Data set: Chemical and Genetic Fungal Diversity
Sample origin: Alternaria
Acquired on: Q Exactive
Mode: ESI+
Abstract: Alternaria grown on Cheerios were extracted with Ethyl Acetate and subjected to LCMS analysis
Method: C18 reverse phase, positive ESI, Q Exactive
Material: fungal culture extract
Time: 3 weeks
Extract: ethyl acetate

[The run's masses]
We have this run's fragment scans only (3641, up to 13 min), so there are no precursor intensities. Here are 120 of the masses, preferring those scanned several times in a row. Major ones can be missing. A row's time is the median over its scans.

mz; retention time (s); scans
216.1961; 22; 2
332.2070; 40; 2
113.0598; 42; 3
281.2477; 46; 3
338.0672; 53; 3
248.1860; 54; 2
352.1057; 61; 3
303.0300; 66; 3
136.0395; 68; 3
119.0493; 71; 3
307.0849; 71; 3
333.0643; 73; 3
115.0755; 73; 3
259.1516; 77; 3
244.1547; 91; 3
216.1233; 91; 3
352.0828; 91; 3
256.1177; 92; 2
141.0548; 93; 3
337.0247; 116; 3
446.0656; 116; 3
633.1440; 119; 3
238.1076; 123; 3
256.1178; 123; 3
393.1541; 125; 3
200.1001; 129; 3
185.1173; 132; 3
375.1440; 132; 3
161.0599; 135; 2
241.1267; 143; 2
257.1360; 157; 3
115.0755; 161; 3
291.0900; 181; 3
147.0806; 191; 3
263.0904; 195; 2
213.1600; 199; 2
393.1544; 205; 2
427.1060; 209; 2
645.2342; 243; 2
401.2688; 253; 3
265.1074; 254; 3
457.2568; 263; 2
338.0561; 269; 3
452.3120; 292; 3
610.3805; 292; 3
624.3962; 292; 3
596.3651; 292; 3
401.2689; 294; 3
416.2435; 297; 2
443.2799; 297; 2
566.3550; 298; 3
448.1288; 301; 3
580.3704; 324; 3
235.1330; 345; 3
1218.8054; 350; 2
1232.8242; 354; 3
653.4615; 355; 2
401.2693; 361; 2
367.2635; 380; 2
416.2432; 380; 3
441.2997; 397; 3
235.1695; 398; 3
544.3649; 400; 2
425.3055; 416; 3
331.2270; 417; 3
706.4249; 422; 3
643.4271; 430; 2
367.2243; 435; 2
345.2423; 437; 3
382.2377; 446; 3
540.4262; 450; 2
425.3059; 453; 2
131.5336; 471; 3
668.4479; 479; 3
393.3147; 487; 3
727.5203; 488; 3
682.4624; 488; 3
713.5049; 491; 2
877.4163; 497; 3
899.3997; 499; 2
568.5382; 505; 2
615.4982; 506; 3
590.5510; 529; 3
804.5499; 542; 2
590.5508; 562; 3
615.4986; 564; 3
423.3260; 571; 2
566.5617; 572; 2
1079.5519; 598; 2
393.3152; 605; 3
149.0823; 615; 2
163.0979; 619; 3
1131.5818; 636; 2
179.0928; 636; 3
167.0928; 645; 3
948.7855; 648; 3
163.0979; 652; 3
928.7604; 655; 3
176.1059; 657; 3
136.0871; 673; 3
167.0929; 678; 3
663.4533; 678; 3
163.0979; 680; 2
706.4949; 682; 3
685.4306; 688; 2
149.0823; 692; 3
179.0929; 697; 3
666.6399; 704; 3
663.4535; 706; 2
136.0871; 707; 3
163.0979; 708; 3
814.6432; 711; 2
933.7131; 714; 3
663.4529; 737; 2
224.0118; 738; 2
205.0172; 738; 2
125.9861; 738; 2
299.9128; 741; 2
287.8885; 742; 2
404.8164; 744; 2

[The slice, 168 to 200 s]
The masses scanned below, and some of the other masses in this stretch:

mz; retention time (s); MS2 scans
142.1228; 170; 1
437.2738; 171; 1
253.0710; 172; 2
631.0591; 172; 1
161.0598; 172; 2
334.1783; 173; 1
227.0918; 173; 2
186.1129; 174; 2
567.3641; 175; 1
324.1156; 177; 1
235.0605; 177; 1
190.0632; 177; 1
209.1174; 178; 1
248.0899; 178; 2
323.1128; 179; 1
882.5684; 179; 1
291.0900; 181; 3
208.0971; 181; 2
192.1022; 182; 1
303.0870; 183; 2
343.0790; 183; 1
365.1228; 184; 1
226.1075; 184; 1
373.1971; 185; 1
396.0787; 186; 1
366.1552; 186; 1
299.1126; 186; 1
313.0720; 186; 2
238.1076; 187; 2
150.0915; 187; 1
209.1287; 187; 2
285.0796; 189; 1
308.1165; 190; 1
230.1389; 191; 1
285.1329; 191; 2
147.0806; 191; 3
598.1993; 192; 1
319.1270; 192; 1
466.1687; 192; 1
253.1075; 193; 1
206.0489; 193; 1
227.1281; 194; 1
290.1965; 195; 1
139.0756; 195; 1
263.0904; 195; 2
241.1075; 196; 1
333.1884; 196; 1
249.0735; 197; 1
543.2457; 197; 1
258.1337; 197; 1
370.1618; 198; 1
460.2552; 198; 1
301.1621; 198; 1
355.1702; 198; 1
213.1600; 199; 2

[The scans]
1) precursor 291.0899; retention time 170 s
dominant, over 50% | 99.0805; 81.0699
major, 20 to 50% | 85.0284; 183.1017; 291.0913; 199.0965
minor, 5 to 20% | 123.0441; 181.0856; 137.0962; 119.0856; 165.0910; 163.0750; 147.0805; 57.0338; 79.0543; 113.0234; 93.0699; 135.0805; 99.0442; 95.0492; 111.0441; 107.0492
Likely formula C12H18O6S ([M+H]+, ion C12H19O6S+). A better scan would help confirm this. (p = 0.74).
Fragment ions: 57.0338: C3H5O+; 79.0543: C6H7+; 81.0699: C6H9+; 85.0284: C4H5O2+; 93.0699: C7H9+; 95.0492: C6H7O+; 99.0442: C5H7O2+; 99.0805: C6H11O+; 107.0492: C7H7O+; 111.0441: C6H7O2+; 113.0234: C5H5O3+; 119.0856: C9H11+; 123.0441: C7H7O2+; 135.0805: C9H11O+; 137.0962: C9H13O+; 147.0805: C10H11O+; 163.0750: C10H11O2+; 165.0910: C10H13O2+; 181.0856: C10H13O3+; 183.1017: C10H15O3+; 199.0965: C10H15O4+ (loss of C2H4O2S); 291.0913: C12H19O6S+ (precursor)

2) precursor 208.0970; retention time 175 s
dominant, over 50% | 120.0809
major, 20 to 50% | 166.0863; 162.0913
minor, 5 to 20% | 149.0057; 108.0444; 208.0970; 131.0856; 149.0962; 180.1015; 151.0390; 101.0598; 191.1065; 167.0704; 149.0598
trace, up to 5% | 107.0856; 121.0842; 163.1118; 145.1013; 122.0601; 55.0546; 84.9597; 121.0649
Likely N-acetylphenylalanine, CC(=O)NC(Cc1ccccc1)C(=O)O (C11H13NO3, [M+H]+). (p = 0.80). Likely class: Carboxylic acids and derivatives.
Fragment ions: 55.0546: C4H7+; 101.0598: C5H9O2+; 107.0856: C8H11+; 108.0444: C6H6NO+; 120.0809: C8H10N+ phenylalanine immonium; 122.0601: C7H8NO+ (loss of C4H6O2); 131.0856: C10H11+ (loss of CH3NO3); 149.0598: C9H9O2+ (piece *C(Cc1ccccc1)C(=O)O); 149.0962: C10H13O+ (loss of CHNO2); 151.0390: C8H7O3+ (loss of C3H7N); 162.0913: C10H12NO+ (loss of CH2O2); 166.0863: C9H12NO2+ (loss of C2H2O); 167.0704: C9H11O3+ (loss of C2H3N); 180.1015: C10H14NO2+ (loss of CO); 208.0970: C11H14NO3+ (precursor)
Candidates for C11H13NO3 [M+H]+, with the chance of each: N-acetylphenylalanine, CC(=O)NC(Cc1ccccc1)C(=O)O, p=0.80; none of these, p=0.20

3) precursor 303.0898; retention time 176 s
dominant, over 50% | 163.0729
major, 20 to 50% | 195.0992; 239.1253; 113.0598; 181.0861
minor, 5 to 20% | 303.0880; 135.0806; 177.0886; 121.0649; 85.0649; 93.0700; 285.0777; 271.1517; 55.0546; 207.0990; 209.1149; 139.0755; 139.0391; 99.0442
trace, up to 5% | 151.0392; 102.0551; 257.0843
Ion formula probably C13H19O6S+. Another ion of the same compound would help confirm this. Some main peaks are unassigned, so the spectrum may be mixed.

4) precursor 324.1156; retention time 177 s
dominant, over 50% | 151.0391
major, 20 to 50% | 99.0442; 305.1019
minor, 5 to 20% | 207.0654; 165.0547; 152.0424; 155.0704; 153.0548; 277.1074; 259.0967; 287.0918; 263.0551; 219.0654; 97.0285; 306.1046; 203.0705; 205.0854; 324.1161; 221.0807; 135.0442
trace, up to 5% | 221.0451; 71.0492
Ion formula probably C16H19O7+. The selected precursor is its M+1 isotope peak. (p = 0.69)

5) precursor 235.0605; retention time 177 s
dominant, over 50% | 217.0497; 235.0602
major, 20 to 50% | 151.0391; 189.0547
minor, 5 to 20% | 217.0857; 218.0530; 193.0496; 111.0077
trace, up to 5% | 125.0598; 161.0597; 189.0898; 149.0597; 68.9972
Likely formula C12H10O5 ([M+H]+, ion C12H11O5+). (p = 0.86).
Fragment ions: 111.0077: C5H3O3+; 151.0391: C8H7O3+ (loss of C4H4O2); 189.0547: C11H9O3+ (loss of CH2O2); 193.0496: C10H9O4+ (loss of C2H2O); 217.0497: C12H9O4+ (loss of H2O); 235.0602: C12H11O5+ (precursor)
Candidates for C12H10O5 [M+H]+, with the chance of each: 6-(2,4-dihydroxy-6-methylphenyl)-4-hydroxypyran-2-one, Cc1cc(O)cc(O)c1-c1cc(O)cc(=O)o1, p=0.37; 3-acetyl-4,7-dihydroxy-5-methylchromen-2-one, CC(=O)c1c(O)c2c(C)cc(O)cc2oc1=O, p=0.12; 6-[(3,5-dihydroxyphenyl)methyl]-4-hydroxypyran-2-one, O=c1cc(O)cc(Cc2cc(O)cc(O)c2)o1, p=0.03; none of these, p=0.48

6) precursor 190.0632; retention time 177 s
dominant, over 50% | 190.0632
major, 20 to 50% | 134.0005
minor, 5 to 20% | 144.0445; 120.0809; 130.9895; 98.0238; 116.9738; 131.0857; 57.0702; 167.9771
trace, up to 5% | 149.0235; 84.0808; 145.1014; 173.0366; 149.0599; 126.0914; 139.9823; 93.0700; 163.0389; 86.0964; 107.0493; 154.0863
Likely formula C8H12ClNO2 ([M+H]+, ion C8H13ClNO2+). (p = 0.82).
Fragment ions: 57.0702: C4H9+; 84.0808: C5H10N+; 86.0964: C5H12N+; 93.0700: C7H9+ (loss of CH4ClNO2); 98.0238: C4H4NO2+ (loss of C4H9Cl); 107.0493: C7H7O+; 116.9738: C4H2ClO2+ (loss of C4H11N); 120.0809: C8H10N+; 126.0914: C7H12NO+ (loss of CHClO); 130.9895: C5H4ClO2+ (loss of C3H9N); 134.0005: C4H5ClNO2+ (loss of C4H8); 154.0863: C8H12NO2+ (loss of HCl); 173.0366: C8H10ClO2+ (loss of NH3); 190.0632: C8H13ClNO2+ (precursor)

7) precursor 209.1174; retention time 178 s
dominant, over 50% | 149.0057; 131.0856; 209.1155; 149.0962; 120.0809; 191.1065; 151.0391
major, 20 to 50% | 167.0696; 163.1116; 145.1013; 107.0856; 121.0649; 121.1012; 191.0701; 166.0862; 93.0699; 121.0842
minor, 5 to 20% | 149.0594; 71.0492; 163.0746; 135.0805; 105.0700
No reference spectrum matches. No formula scored well. Mass differences fit H2O to 191.1065, C3H6 to 167.0696, CH2O2 to 163.1116, C2H4O2 to 149.0962. Low-mass fragments fit 163.1116 C11H15O+, 149.0962 C10H13O+, 145.1013 C11H13+, 135.0805 C9H11O+, 131.0856 C10H11+, 121.1012 C9H13+, 121.0649 C8H9O+, 107.0856 C8H11+, 105.0700 C8H9+, 93.0699 C7H9+, 71.0492 C4H7O+.

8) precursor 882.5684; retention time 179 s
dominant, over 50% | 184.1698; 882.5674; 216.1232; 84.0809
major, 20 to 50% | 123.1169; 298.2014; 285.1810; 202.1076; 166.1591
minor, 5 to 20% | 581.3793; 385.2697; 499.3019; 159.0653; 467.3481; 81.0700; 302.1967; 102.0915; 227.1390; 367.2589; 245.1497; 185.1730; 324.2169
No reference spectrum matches. No formula scored well. Low-mass fragments fit 166.1591 C11H20N+, 159.0653 C7H11O4+, 123.1169 C9H15+, 102.0915 C5H12NO+, 84.0809 C5H10N+, 81.0700 C6H9+. Often a marker: 84.0809 (lysine or pipecolate immonium); isomers are possible.

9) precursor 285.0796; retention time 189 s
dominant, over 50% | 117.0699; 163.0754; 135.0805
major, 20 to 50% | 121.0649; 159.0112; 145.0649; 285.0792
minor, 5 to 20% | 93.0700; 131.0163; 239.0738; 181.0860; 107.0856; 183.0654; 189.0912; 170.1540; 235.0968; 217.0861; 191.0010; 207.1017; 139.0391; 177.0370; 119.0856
Ion formula C13H17O5S+; adduct and structure open. (p = 0.93).
Fragment ions: 93.0700: C7H9+; 107.0856: C8H11+; 117.0699: C9H9+; 119.0856: C9H11+; 121.0649: C8H9O+; 131.0163: C5H7O2S+; 135.0805: C9H11O+; 139.0391: C7H7O3+; 145.0649: C10H9O+; 159.0112: C6H7O3S+; 163.0754: C10H11O2+; 177.0370: C10H9OS+; 181.0860: C10H13O3+; 183.0654: C9H11O4+; 189.0912: C12H13O2+ (loss of CH4O3S); 191.0010: C6H7O5S+ (loss of C7H10); 207.1017: C12H15O3+ (loss of CH2O2S); 217.0861: C13H13O3+; 235.0968: C13H15O4+ (loss of H2OS); 239.0738: C12H15O3S+ (loss of CH2O2); 285.0792: C13H17O5S+ (precursor)

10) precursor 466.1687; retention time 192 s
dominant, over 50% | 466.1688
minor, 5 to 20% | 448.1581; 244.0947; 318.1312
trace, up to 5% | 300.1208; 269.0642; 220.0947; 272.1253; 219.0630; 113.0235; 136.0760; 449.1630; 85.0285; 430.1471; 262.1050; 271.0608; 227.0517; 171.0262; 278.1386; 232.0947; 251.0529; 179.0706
Likely formula C20H29NO10 ([M+Na]+, ion C20H29NNaO10+). (p = 0.96).
Fragment ions: 85.0285: C4H5O2+; 113.0235: C5H5O3+; 136.0760: C8H10NO+; 171.0262: C5H8NaO5+; 179.0706: C10H11O3+; 219.0630: C10H12NaO4+; 220.0947: C10H15NNaO3+; 232.0947: C11H15NNaO3+; 244.0947: C12H15NNaO3+; 251.0529: C10H12NaO6+; 262.1050: C12H17NNaO4+; 269.0642: C10H14NaO7+; 272.1253: C14H19NNaO3+; 278.1386: C15H20NO4+; 300.1208: C15H19NNaO4+; 318.1312: C15H21NNaO5+; 448.1581: C20H27NNaO9+ (loss of H2O); 466.1688: C20H29NNaO10+ (precursor)

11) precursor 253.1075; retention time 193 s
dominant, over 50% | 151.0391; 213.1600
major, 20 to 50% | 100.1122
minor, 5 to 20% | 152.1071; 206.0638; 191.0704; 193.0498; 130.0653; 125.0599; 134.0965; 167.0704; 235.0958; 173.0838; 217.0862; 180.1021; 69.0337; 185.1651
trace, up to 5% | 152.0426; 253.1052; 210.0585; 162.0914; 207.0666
Ion formula probably C13H17O5+.

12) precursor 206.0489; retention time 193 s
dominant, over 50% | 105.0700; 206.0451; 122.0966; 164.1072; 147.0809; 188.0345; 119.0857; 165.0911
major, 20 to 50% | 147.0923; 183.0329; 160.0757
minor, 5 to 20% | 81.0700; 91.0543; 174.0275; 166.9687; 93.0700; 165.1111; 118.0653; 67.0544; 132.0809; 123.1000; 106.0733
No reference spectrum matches. No formula scored well. Low-mass fragments fit 118.0653 C8H8N+, 91.0543 C7H7+, 81.0700 C6H9+, 67.0544 C5H7+. Often a marker: 91.0543 (benzyl or tropylium); isomers are possible.

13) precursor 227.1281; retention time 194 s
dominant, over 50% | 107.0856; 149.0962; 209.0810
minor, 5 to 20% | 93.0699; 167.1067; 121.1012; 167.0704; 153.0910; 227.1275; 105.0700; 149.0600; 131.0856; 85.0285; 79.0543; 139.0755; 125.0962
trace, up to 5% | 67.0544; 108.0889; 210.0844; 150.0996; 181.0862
Likely formula C12H18O4 ([M+H]+, ion C12H19O4+). (p = 0.79).
Fragment ions: 67.0544: C5H7+; 79.0543: C6H7+; 85.0285: C4H5O2+; 93.0699: C7H9+; 105.0700: C8H9+; 107.0856: C8H11+; 121.1012: C9H13+; 125.0962: C8H13O+; 131.0856: C10H11+; 139.0755: C8H11O2+ (loss of C4H8O2); 149.0600: C9H9O2+; 149.0962: C10H13O+ (loss of C2H6O3); 153.0910: C9H13O2+ (loss of C3H6O2); 167.0704: C9H11O3+ (loss of C3H8O); 167.1067: C10H15O2+ (loss of C2H4O2); 227.1275: C12H19O4+ (precursor)

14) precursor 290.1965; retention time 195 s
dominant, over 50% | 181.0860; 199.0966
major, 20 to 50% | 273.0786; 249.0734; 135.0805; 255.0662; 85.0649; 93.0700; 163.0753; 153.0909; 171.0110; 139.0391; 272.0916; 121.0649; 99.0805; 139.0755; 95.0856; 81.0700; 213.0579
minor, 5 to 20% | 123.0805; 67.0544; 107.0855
Ion formula probably C14H28NO5+. (p = 0.56).
Fragment ions: 67.0544: C5H7+; 81.0700: C6H9+; 85.0649: C5H9O+; 93.0700: C7H9+; 95.0856: C7H11+; 99.0805: C6H11O+; 107.0855: C8H11+; 121.0649: C8H9O+; 123.0805: C8H11O+; 135.0805: C9H11O+; 139.0391: C7H7O3+; 139.0755: C8H11O2+; 153.0909: C9H13O2+

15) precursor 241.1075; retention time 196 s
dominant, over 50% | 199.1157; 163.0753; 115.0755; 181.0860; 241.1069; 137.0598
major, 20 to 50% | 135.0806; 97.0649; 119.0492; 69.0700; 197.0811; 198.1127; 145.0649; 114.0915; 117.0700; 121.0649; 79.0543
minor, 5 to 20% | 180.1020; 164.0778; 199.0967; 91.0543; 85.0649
Likely formula C12H16O5 ([M+H]+, ion C12H17O5+). (p = 0.92).
Fragment ions: 69.0700: C5H9+; 79.0543: C6H7+; 85.0649: C5H9O+; 91.0543: C7H7+; 97.0649: C6H9O+; 115.0755: C6H11O2+; 117.0700: C9H9+; 119.0492: C8H7O+; 121.0649: C8H9O+; 135.0806: C9H11O+; 137.0598: C8H9O2+; 145.0649: C10H9O+; 163.0753: C10H11O2+ (loss of C2H6O3); 181.0860: C10H13O3+ (loss of C2H4O2); 197.0811: C10H13O4+ (loss of C2H4O); 199.0967: C10H15O4+ (loss of C2H2O); 241.1069: C12H17O5+ (precursor)

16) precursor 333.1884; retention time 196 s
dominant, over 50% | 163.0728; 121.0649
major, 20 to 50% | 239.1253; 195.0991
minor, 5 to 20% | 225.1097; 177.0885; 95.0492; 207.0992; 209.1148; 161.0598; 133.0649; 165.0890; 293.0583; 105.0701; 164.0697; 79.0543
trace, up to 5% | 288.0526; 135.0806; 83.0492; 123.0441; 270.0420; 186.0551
Likely formula C12H24N6O5 ([M+H]+, ion C12H25N6O5+). (p = 0.89).
Fragment ions: 79.0543: C6H7+; 83.0492: C5H7O+; 95.0492: C6H7O+; 105.0701: C8H9+; 121.0649: C8H9O+; 123.0441: C7H7O2+; 163.0728: C6H7N6+; 165.0890: C6H9N6+; 177.0885: C7H9N6+; 239.1253: C9H15N6O2+
Candidates for C12H24N6O5 [M+H]+, with the chance of each: COCN(COC)c1nc(NCO)nc(N(COC)COC)n1, p=0.47; COCNc1nc(N(CO)COC)nc(N(COC)COC)n1, p=0.30; none of these, p=0.23

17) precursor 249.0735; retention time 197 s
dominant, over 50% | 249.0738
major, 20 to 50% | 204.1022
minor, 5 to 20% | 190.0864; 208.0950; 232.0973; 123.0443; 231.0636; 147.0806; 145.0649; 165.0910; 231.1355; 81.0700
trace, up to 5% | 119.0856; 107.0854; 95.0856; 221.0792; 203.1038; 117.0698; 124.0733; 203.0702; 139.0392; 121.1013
Ion formula C11H14NaO5+; adduct and structure open. A better scan would help confirm this.

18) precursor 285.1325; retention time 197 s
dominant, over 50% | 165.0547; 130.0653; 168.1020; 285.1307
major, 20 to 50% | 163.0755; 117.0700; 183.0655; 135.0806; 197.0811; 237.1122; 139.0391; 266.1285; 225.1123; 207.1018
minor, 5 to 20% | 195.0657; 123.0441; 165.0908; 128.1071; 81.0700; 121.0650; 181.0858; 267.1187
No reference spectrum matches. No formula scored well. Mass differences fit C2H4O2 to 225.1123. Low-mass fragments fit 139.0391 C7H7O3+, 135.0806 C9H11O+, 130.0653 C9H8N+, 128.1071 C7H14NO+, 123.0441 C7H7O2+, 121.0650 C8H9O+, 117.0700 C9H9+, 81.0700 C6H9+. Often a marker: 130.0653 (indole methylene); isomers are possible.

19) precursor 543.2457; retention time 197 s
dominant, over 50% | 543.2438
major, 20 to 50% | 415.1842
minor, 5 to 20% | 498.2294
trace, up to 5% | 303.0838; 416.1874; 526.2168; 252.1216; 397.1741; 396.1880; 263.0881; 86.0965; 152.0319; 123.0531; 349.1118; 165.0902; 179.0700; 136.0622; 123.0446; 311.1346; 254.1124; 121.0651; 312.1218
Likely formula C25H36N4O8 ([M+Na]+, ion C25H36N4NaO8+). (p = 0.93).
Fragment ions: 86.0965: C5H12N+; 121.0651: C8H9O+; 123.0446: C7H7O2+; 123.0531: C4H8N2NaO+; 152.0319: C5H7NNaO3+; 165.0902: C10H13O2+; 179.0700: C10H11O3+; 252.1216: C11H19NNaO4+; 303.0838: C14H16NaO6+; 311.1346: C13H19N4O5+; 349.1118: C13H18N4NaO6+; 396.1880: C20H27N3NaO4+; 397.1741: C20H26N2NaO5+; 526.2168: C25H33N3NaO8+ (loss of NH3); 543.2438: C25H36N4NaO8+ (precursor)
Candidates for C25H36N4O8 [M+Na]+, with the chance of each: Fusaristatin F, C=C1NC(=O)C(C)C(CCC(C)C(=O)C=CC(C)=O)OC(=O)C(CCC(N)=O)NC(=O)C(C)CNC1=O, p=0.19; none of these, p=0.81

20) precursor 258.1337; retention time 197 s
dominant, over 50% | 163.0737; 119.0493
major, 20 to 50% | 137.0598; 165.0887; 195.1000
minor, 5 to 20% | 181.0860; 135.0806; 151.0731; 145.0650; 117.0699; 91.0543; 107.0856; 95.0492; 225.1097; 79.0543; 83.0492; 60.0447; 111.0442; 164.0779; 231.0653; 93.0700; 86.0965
Comes out with scan 15, and together they fit one molecule, C12H16O5, as [M+H]+ there and [M+NH4]+ here. So this ion is probably C12H20NO5+.

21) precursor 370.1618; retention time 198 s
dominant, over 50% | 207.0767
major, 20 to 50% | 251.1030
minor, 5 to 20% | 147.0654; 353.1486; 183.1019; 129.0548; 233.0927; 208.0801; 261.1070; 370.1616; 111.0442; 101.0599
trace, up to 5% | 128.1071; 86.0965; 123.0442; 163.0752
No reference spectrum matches. Candidate ion formulas, none certain: C16H24N3O7+, score 0.10. Low-mass fragments fit 147.0654 C6H11O4+, 129.0548 C6H9O3+, 111.0442 C6H7O2+, 101.0599 C5H9O2+.

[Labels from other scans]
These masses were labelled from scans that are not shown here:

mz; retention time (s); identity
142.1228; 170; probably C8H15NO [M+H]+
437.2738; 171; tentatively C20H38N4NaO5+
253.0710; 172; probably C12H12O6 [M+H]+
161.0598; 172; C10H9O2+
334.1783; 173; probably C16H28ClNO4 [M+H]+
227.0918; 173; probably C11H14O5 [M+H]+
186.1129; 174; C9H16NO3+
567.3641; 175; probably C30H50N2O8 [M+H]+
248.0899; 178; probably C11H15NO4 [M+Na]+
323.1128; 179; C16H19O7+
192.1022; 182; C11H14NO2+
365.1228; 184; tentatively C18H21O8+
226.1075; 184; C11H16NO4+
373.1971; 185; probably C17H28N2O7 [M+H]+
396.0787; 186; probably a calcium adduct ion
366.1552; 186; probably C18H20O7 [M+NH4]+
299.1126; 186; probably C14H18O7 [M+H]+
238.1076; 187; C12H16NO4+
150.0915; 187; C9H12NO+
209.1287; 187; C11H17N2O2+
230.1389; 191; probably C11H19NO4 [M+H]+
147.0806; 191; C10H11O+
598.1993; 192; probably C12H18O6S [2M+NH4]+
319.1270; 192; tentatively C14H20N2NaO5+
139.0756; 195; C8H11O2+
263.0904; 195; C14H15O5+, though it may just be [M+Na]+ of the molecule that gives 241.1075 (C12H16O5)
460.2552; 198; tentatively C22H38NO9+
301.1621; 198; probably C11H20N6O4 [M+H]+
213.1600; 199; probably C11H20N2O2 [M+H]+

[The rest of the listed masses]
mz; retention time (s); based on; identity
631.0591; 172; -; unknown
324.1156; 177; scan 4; perhaps an isotope peak of C16H19O7+
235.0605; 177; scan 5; probably C12H10O5 [M+H]+
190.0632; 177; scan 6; probably C8H12ClNO2 [M+H]+
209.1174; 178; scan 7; unknown
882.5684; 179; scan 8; unknown
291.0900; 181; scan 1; probably C12H18O6S [M+H]+
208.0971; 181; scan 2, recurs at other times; likely N-acetylphenylalanine, C11H13NO3 [M+H]+ (perhaps background, or a peak's tail)
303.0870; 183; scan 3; tentatively C13H19O6S+ (the spectrum may be mixed)
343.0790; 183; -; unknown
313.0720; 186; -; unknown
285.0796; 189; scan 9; C13H17O5S+
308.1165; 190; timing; probably [M+NH4]+ of the molecule that gives 598.1993 (C12H18O6S)
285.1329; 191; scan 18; unknown
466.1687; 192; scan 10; probably C20H29NO10 [M+Na]+
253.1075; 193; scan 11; tentatively C13H17O5+
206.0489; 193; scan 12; unknown
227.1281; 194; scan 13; probably C12H18O4 [M+H]+
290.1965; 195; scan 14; tentatively C14H28NO5+
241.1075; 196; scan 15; probably C12H16O5 [M+H]+
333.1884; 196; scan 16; probably C12H24N6O5 [M+H]+
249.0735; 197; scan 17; probably C11H14NaO5+
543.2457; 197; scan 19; probably C25H36N4O8 [M+Na]+
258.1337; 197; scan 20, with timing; probably [M+NH4]+ of the molecule that gives 241.1075 (C12H16O5)
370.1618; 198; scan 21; unknown
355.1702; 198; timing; probably [M+Na]+ of the molecule that gives 333.1884 (C12H24N6O5)

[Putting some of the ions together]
- At 192 s, 2 masses probably come from one molecule, C12H18O6S: 598.1993 [2M+NH4]+ and 308.1165 [M+NH4]+.
- At 196 s, 2 masses probably come from one molecule, C12H16O5: 241.1075 [M+H]+ and 258.1337 [M+NH4]+.
- At 196 s, 2 masses probably come from one molecule, C12H24N6O5: 333.1884 [M+H]+ and 355.1702 [M+Na]+.